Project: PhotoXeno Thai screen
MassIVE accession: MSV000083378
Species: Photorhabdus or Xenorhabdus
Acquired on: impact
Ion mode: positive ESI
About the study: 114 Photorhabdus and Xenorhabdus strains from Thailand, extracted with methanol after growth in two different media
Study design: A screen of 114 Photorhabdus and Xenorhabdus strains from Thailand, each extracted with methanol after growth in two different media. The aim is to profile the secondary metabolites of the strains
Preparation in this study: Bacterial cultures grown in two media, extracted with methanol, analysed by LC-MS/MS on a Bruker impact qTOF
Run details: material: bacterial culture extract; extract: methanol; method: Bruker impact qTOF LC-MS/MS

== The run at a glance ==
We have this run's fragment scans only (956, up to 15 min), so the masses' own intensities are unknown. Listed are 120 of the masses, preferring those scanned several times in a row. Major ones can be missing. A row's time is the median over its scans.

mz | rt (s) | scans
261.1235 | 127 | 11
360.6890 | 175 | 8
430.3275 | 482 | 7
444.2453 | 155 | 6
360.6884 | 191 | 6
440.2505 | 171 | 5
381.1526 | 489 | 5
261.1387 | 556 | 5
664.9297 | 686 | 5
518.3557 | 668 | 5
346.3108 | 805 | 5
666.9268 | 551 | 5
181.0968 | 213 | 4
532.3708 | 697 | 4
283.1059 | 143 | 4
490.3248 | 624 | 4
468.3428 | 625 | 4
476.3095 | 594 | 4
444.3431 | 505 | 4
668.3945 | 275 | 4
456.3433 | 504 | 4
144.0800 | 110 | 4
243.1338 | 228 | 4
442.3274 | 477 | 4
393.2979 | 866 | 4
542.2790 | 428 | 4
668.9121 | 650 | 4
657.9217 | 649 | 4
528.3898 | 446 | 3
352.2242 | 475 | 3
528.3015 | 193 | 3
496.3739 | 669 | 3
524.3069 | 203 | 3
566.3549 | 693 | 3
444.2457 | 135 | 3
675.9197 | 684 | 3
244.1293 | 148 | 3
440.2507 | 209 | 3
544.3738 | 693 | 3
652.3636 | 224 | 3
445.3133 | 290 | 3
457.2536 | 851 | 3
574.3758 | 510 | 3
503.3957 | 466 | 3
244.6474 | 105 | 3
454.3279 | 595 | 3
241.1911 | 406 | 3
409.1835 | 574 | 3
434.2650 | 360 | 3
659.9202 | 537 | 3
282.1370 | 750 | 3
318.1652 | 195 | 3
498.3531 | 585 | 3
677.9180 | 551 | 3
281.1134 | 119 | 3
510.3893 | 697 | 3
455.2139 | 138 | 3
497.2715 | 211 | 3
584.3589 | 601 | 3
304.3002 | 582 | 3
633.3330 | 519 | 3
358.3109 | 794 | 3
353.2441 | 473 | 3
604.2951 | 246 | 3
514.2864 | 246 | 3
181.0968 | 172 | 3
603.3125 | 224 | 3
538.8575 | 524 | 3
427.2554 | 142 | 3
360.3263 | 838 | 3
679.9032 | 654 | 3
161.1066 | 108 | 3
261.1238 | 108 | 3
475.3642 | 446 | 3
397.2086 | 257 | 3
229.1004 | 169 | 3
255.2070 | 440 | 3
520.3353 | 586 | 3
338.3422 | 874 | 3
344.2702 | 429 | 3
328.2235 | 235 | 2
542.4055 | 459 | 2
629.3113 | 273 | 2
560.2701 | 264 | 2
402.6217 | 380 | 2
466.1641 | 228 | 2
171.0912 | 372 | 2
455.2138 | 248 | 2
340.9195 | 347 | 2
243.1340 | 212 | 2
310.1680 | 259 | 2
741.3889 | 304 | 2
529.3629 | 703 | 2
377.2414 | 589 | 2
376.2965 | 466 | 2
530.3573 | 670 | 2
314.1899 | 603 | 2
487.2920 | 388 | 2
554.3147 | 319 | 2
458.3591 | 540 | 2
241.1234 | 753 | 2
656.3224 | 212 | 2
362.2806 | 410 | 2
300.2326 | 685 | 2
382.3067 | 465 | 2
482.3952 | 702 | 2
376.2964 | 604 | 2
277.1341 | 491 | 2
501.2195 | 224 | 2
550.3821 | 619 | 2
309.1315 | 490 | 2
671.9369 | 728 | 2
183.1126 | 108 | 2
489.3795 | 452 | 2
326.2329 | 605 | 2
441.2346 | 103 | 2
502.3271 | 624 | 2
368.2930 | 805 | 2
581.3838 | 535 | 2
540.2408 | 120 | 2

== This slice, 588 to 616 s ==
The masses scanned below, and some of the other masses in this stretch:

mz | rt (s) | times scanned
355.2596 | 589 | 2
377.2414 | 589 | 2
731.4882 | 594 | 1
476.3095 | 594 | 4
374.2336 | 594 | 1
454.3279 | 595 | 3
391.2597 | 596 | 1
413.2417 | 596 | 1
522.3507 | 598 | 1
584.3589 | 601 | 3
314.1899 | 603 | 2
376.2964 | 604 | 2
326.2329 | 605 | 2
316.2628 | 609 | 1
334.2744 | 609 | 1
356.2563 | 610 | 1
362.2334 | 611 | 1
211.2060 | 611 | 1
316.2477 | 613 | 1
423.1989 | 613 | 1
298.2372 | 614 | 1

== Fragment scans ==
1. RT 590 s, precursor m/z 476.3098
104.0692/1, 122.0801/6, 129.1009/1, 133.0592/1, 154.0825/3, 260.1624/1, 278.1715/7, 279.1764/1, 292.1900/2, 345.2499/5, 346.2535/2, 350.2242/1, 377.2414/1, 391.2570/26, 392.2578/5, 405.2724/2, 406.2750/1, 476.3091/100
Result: Likely formula C24H43N3O5 ([M+Na]+, ion C24H43N3NaO5+). Confidence 0.91. Class: Peptidomimetics. Another ion of the same compound would help confirm this.
Fragment ions: m/z 476.3091 precursor | m/z 377.2414 C21H33N2O4+ | m/z 292.1900 C17H26NO3+ (loss of C7H17N2NaO2) | m/z 260.1624 C16H22NO2+ | m/z 154.0825 C6H13NNaO2+ | m/z 122.0801 C4H12NO3+ | m/z 104.0692 C4H10NO2+

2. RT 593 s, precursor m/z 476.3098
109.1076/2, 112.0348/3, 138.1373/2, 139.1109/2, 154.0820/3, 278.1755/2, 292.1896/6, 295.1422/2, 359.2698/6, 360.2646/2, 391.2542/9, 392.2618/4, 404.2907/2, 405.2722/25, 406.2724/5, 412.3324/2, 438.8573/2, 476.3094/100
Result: Likely formula C24H43N3O5 ([M+Na]+, ion C24H43N3NaO5+). Confidence 0.93. Class: Peptidomimetics. Another ion of the same compound would help confirm this.
Fragment ions: m/z 476.3094 precursor | m/z 404.2907 C23H38N3O3+ | m/z 292.1896 C17H26NO3+ (loss of C7H17N2NaO2) | m/z 139.1109 C9H15O+

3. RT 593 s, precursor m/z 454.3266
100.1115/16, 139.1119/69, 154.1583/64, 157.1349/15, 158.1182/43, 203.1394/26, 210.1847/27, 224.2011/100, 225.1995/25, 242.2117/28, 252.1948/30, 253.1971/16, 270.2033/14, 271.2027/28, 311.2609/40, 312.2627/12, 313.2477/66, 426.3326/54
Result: Appears at about the same time as scan 1, and the two masses fit one molecule, C24H43N3O5, as [M+Na]+ there and [M+H]+ here. That would make the ion C24H44N3O5+.
Fragment ions: m/z 426.3326 C23H44N3O4+ (loss of CO) | m/z 313.2477 C17H33N2O3+ (loss of C7H11NO2) | m/z 311.2609 C22H33N+• | m/z 270.2033 C15H28NO3+ (loss of C9H16N2O2) | m/z 252.1948 C15H26NO2+ | m/z 210.1847 C13H24NO+ | m/z 203.1394 C12H17N3+• | m/z 154.1583 C10H20N+ | m/z 139.1119 C9H15O+ | m/z 100.1115 C6H14N+

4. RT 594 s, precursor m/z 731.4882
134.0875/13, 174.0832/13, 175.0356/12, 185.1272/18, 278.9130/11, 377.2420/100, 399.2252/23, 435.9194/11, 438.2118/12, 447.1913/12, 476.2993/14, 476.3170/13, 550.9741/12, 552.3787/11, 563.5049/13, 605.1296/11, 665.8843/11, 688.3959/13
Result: Tentative composition C38H68N4NaO8+. Another ion of the same compound would help confirm this. Confidence 0.72.
Fragment ions: m/z 476.2993 C27H42NO6+ | m/z 438.2118 C22H32NO8+ | m/z 185.1272 C9H17N2O2+ | m/z 175.0356 C8H8NaO3+ | m/z 174.0832 C4H13N3NaO3+

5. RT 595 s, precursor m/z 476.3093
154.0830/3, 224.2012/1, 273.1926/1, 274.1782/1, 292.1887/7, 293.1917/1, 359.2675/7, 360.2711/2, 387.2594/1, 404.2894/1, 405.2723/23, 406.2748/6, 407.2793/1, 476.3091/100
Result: Likely formula C24H43N3O5 ([M+Na]+, ion C24H43N3NaO5+). Confidence 0.93. Class: Peptidomimetics. Another ion of the same compound would help confirm this.
Fragment ions: m/z 476.3091 precursor | m/z 359.2675 C22H35N2O2+ | m/z 292.1887 C17H26NO3+ (loss of C7H17N2NaO2) | m/z 154.0830 C6H13NNaO2+

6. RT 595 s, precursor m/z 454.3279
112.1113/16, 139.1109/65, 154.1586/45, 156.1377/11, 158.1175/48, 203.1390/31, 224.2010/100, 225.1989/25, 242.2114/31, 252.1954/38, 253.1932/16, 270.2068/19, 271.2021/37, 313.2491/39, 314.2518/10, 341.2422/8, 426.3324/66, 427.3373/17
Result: Appears at about the same time as scan 1, and the two masses fit one molecule, C24H43N3O5, as [M+Na]+ there and [M+H]+ here. So this ion is probably C24H44N3O5+.
Fragment ions: m/z 426.3324 C23H44N3O4+ (loss of CO) | m/z 341.2422 C18H33N2O4+ (loss of C6H11NO) | m/z 313.2491 C22H33O+ | m/z 252.1954 C15H26NO2+ | m/z 242.2114 C14H28NO2+ | m/z 224.2010 C14H26NO+ | m/z 203.1390 C9H19N2O3+ | m/z 158.1175 C8H16NO2+ | m/z 156.1377 C9H18NO+ | m/z 154.1586 C10H20N+ | m/z 139.1109 C9H15O+ | m/z 112.1113 C7H14N+

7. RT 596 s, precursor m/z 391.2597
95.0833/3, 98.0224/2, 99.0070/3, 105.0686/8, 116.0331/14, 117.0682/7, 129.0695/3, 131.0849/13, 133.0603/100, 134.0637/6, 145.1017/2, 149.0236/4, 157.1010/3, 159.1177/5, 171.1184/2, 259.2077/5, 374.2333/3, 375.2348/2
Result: Tentative composition C22H35N2O4+. Another ion of the same compound would help confirm this. Confidence 0.61.
Fragment ions: m/z 133.0603 C4H9N2O3+ | m/z 131.0849 C10H11+ | m/z 117.0682 C9H9+ | m/z 116.0331 C4H6NO3+ | m/z 105.0686 C8H9+

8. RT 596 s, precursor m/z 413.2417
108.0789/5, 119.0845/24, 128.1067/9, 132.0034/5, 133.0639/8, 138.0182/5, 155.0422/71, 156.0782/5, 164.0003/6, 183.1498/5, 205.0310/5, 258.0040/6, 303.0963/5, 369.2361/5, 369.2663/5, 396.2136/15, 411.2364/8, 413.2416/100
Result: Tentative composition C22H34N2NaO4+. This scan alone may not settle the call. Confidence 0.67.
Fragment ions: m/z 396.2136 C22H31NNaO4+ (loss of NH3) | m/z 156.0782 C9H11NNa+ | m/z 155.0422 C4H8N2NaO3+ | m/z 138.0182 C6H4NO3+ | m/z 133.0639 C9H9O+ | m/z 128.1067 C7H14NO+ | m/z 119.0845 C9H11+ | m/z 108.0789 C7H10N+

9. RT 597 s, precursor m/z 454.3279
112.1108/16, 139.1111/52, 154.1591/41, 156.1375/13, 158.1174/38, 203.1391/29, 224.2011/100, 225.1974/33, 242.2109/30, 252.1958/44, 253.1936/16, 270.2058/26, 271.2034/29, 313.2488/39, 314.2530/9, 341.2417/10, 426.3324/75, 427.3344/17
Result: Elutes with scan 1, and together they fit one molecule, C24H43N3O5, as [M+Na]+ there and [M+H]+ here. The ion is then C24H44N3O5+.
Fragment ions: m/z 426.3324 C23H44N3O4+ (loss of CO) | m/z 341.2417 C18H33N2O4+ (loss of C6H11NO) | m/z 313.2488 C22H33O+ | m/z 270.2058 C15H28NO3+ (loss of C9H16N2O2) | m/z 252.1958 C15H26NO2+ | m/z 242.2109 C14H28NO2+ | m/z 203.1391 C9H19N2O3+ | m/z 158.1174 C8H16NO2+ | m/z 156.1375 C9H18NO+ | m/z 154.1591 C10H20N+ | m/z 139.1111 C9H15O+ | m/z 112.1108 C7H14N+

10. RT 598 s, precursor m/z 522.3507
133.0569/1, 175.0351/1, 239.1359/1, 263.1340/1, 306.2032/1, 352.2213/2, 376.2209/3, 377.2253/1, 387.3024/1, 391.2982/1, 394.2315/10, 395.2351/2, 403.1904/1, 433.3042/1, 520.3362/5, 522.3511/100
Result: Likely formula C26H49N3O6 ([M+Na]+, ion C26H49N3NaO6+). Confidence 0.72.
Fragment ions: m/z 522.3511 precursor | m/z 433.3042 C25H41N2O4+ | m/z 352.2213 C18H30N3O4+ | m/z 263.1340 C12H20N2NaO3+ | m/z 175.0351 C8H8NaO3+

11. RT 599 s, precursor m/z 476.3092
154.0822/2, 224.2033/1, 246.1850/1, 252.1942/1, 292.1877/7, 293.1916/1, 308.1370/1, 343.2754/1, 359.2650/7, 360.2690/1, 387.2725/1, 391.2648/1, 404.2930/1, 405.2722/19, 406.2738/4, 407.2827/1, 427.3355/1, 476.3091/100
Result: Likely formula C24H43N3O5 ([M+Na]+, ion C24H43N3NaO5+). Confidence 0.93. Class: Peptidomimetics. Another ion of the same compound would help confirm this.

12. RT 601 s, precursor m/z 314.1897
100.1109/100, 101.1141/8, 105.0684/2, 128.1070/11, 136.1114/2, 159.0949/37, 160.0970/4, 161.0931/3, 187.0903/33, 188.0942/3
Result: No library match. No formula scored well. Small ions: 128.1070 C7H14NO+, 100.1109 C6H14N+.

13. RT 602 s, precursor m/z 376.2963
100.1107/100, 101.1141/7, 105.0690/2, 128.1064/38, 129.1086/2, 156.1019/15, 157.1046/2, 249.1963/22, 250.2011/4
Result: Likely formula C22H37N3O2 ([M+H]+, ion C22H38N3O2+). Confidence 0.89. Class: Carboxylic acids and derivatives.
Fragment ions: m/z 249.1963 C15H25N2O+ (loss of C7H13NO) | m/z 156.1019 C8H14NO2+ | m/z 128.1064 C7H14NO+ | m/z 100.1107 C6H14N+
Ranked candidates for C22H37N3O2 [M+H]+: CNC(CC(C)C)C(=O)N(C)C(CC(C)C)C(=O)NCCc1ccccc1 (in silico) (15%) | other (85%)

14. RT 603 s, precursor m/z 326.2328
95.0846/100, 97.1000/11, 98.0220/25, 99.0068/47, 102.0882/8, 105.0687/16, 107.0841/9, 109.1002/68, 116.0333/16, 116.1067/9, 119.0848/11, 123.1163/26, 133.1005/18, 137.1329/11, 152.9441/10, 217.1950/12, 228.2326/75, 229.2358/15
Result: Likely formula C18H31NO4 ([M+H]+, ion C18H32NO4+). Confidence 0.90.
Fragment ions: m/z 217.1950 C16H25+ (loss of C2H7NO4) | m/z 133.1005 C10H13+ (loss of C8H19NO4) | m/z 123.1163 C9H15+ | m/z 119.0848 C9H11+ | m/z 116.1067 C6H14NO+ | m/z 116.0333 C4H6NO3+ | m/z 109.1002 C8H13+ | m/z 107.0841 C8H11+ | m/z 105.0687 C8H9+ | m/z 99.0068 C4H3O3+ | m/z 98.0220 C4H4NO2+ | m/z 97.1000 C7H13+ | m/z 95.0846 C7H11+
Ranked candidates: CCCCCCCCCCCCCC(=O)NC(=O)C=CC(=O)O as [M+H]+ (in silico) (8%) | N-Myristoyl Aspartic acid, CCCCCCCCCCCCCC(=O)NC(CC(=O)O)C(=O)O as [M+H-H2O]+ (3%) | other (89%)

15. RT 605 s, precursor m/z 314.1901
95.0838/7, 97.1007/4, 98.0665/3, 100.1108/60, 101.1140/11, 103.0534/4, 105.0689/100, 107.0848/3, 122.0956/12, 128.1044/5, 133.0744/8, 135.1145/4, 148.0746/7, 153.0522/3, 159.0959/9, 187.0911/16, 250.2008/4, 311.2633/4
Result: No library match. No formula scored well. Small ions: 122.0956 C8H12N+, 105.0689 C8H9+, 100.1108 C6H14N+.

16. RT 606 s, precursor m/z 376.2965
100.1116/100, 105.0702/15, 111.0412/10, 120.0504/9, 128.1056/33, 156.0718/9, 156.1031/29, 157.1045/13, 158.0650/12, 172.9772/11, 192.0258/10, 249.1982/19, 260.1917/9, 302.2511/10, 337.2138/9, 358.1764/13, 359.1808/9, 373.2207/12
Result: Tentative composition C22H38N3O2+. Confidence 0.72.
Fragment ions: m/z 128.1056 C7H14NO+ | m/z 105.0702 C8H9+ | m/z 100.1116 C6H14N+

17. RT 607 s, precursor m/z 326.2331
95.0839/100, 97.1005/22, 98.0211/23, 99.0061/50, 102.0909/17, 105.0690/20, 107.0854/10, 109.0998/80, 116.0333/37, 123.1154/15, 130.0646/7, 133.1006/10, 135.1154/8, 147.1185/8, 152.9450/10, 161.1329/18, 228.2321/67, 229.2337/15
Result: Likely formula C18H31NO4 ([M+H]+, ion C18H32NO4+). Confidence 0.90.
Fragment ions: m/z 228.2321 C14H30NO+ (loss of C4H2O3) | m/z 135.1154 C10H15+ (loss of C8H17NO4) | m/z 133.1006 C10H13+ (loss of C8H19NO4) | m/z 130.0646 C9H8N+ | m/z 123.1154 C9H15+ | m/z 116.0333 C4H6NO3+ | m/z 109.0998 C8H13+ | m/z 107.0854 C8H11+ | m/z 105.0690 C8H9+ | m/z 102.0909 C5H12NO+ | m/z 99.0061 C4H3O3+ | m/z 97.1005 C7H13+ | m/z 95.0839 C7H11+
Ranked candidates: CCCCCCCCCCCCCC(=O)NC(=O)C=CC(=O)O as [M+H]+ (in silico) (8%) | N-Myristoyl Aspartic acid, CCCCCCCCCCCCCC(=O)NC(CC(=O)O)C(=O)O as [M+H-H2O]+ (3%) | other (89%)

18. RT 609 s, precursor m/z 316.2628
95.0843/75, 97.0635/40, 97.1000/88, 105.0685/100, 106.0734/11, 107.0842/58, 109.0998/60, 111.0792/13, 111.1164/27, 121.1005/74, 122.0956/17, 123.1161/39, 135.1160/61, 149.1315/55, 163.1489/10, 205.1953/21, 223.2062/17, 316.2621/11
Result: Tentative composition C21H34NO+. Confidence 0.51.
Fragment ions: m/z 316.2621 precursor | m/z 149.1315 C11H17+ (loss of C10H17NO) | m/z 135.1160 C10H15+ (loss of C11H19NO) | m/z 123.1161 C9H15+ (loss of C12H19NO) | m/z 122.0956 C8H12N+ (loss of C13H22O) | m/z 121.1005 C9H13+ (loss of C12H21NO) | m/z 111.1164 C8H15+ | m/z 111.0792 C7H11O+ | m/z 109.0998 C8H13+ | m/z 107.0842 C8H11+ | m/z 105.0685 C8H9+ | m/z 97.1000 C7H13+ | m/z 97.0635 C6H9O+ | m/z 95.0843 C7H11+

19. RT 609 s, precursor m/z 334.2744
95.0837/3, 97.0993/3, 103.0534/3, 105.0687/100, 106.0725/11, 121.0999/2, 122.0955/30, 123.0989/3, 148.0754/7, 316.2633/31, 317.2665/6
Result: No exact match. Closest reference: 3-hydroxylauroyl phenethylamine, CCCCCCCCCC(O)CC(=O)NCCc1ccccc1 ([M+H]+ 320.2584), shifted by +14.0157 (+CH2). 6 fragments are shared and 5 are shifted. Formula C21H35NO2, [M+H]+. Most simply one more CH2 (methylated form or homolog), position undetermined. The link is tentative.
Fragment ions: m/z 316.2633 C21H34NO+ (loss of H2O) | m/z 148.0754 C9H10NO+ (loss of C12H26O) | m/z 122.0955 C8H12N+ | m/z 121.0999 C9H13+ | m/z 105.0687 C8H9+

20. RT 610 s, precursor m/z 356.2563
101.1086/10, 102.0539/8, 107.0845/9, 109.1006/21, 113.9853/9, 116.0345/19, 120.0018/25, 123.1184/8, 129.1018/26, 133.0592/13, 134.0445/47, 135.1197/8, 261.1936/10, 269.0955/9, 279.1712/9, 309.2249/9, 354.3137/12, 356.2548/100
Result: Appears at about the same time as scan 19, and together they fit one molecule, C21H35NO2, as [M+H]+ there and [M+Na]+ here. So this ion is probably C21H35NNaO2+.

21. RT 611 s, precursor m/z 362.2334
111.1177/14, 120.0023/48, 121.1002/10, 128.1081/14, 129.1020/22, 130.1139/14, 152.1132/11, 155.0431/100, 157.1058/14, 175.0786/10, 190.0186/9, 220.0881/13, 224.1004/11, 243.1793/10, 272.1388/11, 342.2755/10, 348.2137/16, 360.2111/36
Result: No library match. No formula scored well. Small ions: 121.1002 C9H13+.

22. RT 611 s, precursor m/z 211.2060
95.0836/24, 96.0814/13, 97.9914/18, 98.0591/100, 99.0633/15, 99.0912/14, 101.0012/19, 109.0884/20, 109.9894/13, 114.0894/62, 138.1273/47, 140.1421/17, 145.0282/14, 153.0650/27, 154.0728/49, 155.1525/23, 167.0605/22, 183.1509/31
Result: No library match. No formula scored well.

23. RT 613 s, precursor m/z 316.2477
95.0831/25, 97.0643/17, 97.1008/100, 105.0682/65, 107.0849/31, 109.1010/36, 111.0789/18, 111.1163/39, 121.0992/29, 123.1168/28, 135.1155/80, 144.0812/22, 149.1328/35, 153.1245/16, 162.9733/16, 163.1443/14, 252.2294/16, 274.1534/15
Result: Tentative composition C17H34NO4+. Confidence 0.87.
Fragment ions: m/z 252.2294 C16H30NO+ (loss of CH2O2 + H2O) | m/z 135.1155 C10H15+ | m/z 123.1168 C9H15+ (loss of C8H19NO4) | m/z 121.0992 C9H13+ | m/z 111.1163 C8H15+ | m/z 111.0789 C7H11O+ | m/z 109.1010 C8H13+ | m/z 107.0849 C8H11+ | m/z 105.0682 C8H9+ | m/z 97.1008 C7H13+ | m/z 97.0643 C6H9O+

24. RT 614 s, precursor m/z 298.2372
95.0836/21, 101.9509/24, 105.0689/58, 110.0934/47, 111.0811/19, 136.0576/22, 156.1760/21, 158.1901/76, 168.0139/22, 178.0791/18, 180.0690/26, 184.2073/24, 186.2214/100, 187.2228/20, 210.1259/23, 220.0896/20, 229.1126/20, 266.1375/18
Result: The ion is C17H32NO3+.

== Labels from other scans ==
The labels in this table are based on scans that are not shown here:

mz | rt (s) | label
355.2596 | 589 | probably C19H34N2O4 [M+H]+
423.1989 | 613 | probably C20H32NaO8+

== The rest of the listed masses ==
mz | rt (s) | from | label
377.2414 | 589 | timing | probably [M+Na]+ of the molecule that gives 355.2596 (C19H34N2O4)
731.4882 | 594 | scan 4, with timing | probably [2M+Na]+ of the molecule that gives 355.2596 (C19H34N2O4)
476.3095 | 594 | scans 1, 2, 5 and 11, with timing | probably [M+Na]+ of the molecule that gives 454.3279 (C24H43N3O5)
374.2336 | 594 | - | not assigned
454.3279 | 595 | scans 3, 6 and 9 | probably C24H43N3O5 [M+H]+
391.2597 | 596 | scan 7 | tentatively C22H35N2O4+
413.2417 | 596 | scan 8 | tentatively C22H34N2NaO4+
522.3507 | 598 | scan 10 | probably C26H49N3O6 [M+Na]+
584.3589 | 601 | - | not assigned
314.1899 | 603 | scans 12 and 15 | not assigned
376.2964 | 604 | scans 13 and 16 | probably C22H37N3O2 [M+H]+
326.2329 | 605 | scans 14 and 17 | probably C18H31NO4 [M+H]+
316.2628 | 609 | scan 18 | tentatively C21H34NO+
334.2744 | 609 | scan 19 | probably C21H35NO2 [M+H]+
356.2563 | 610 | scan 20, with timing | probably [M+Na]+ of the molecule that gives 334.2744 (C21H35NO2)
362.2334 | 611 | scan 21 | not assigned
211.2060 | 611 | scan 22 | not assigned
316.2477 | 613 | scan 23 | tentatively C17H34NO4+
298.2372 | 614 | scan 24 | probably C17H32NO3+

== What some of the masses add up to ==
- At 589 s, 3 masses probably come from one molecule, C19H34N2O4: 355.2596 [M+H]+, 377.2414 [M+Na]+ and 731.4882 [2M+Na]+.
- At 595 s, 2 masses probably come from one molecule, C24H43N3O5: 454.3279 [M+H]+ and 476.3095 [M+Na]+.
- At 609 s, 2 masses probably come from one molecule, C21H35NO2: 334.2744 [M+H]+ and 356.2563 [M+Na]+.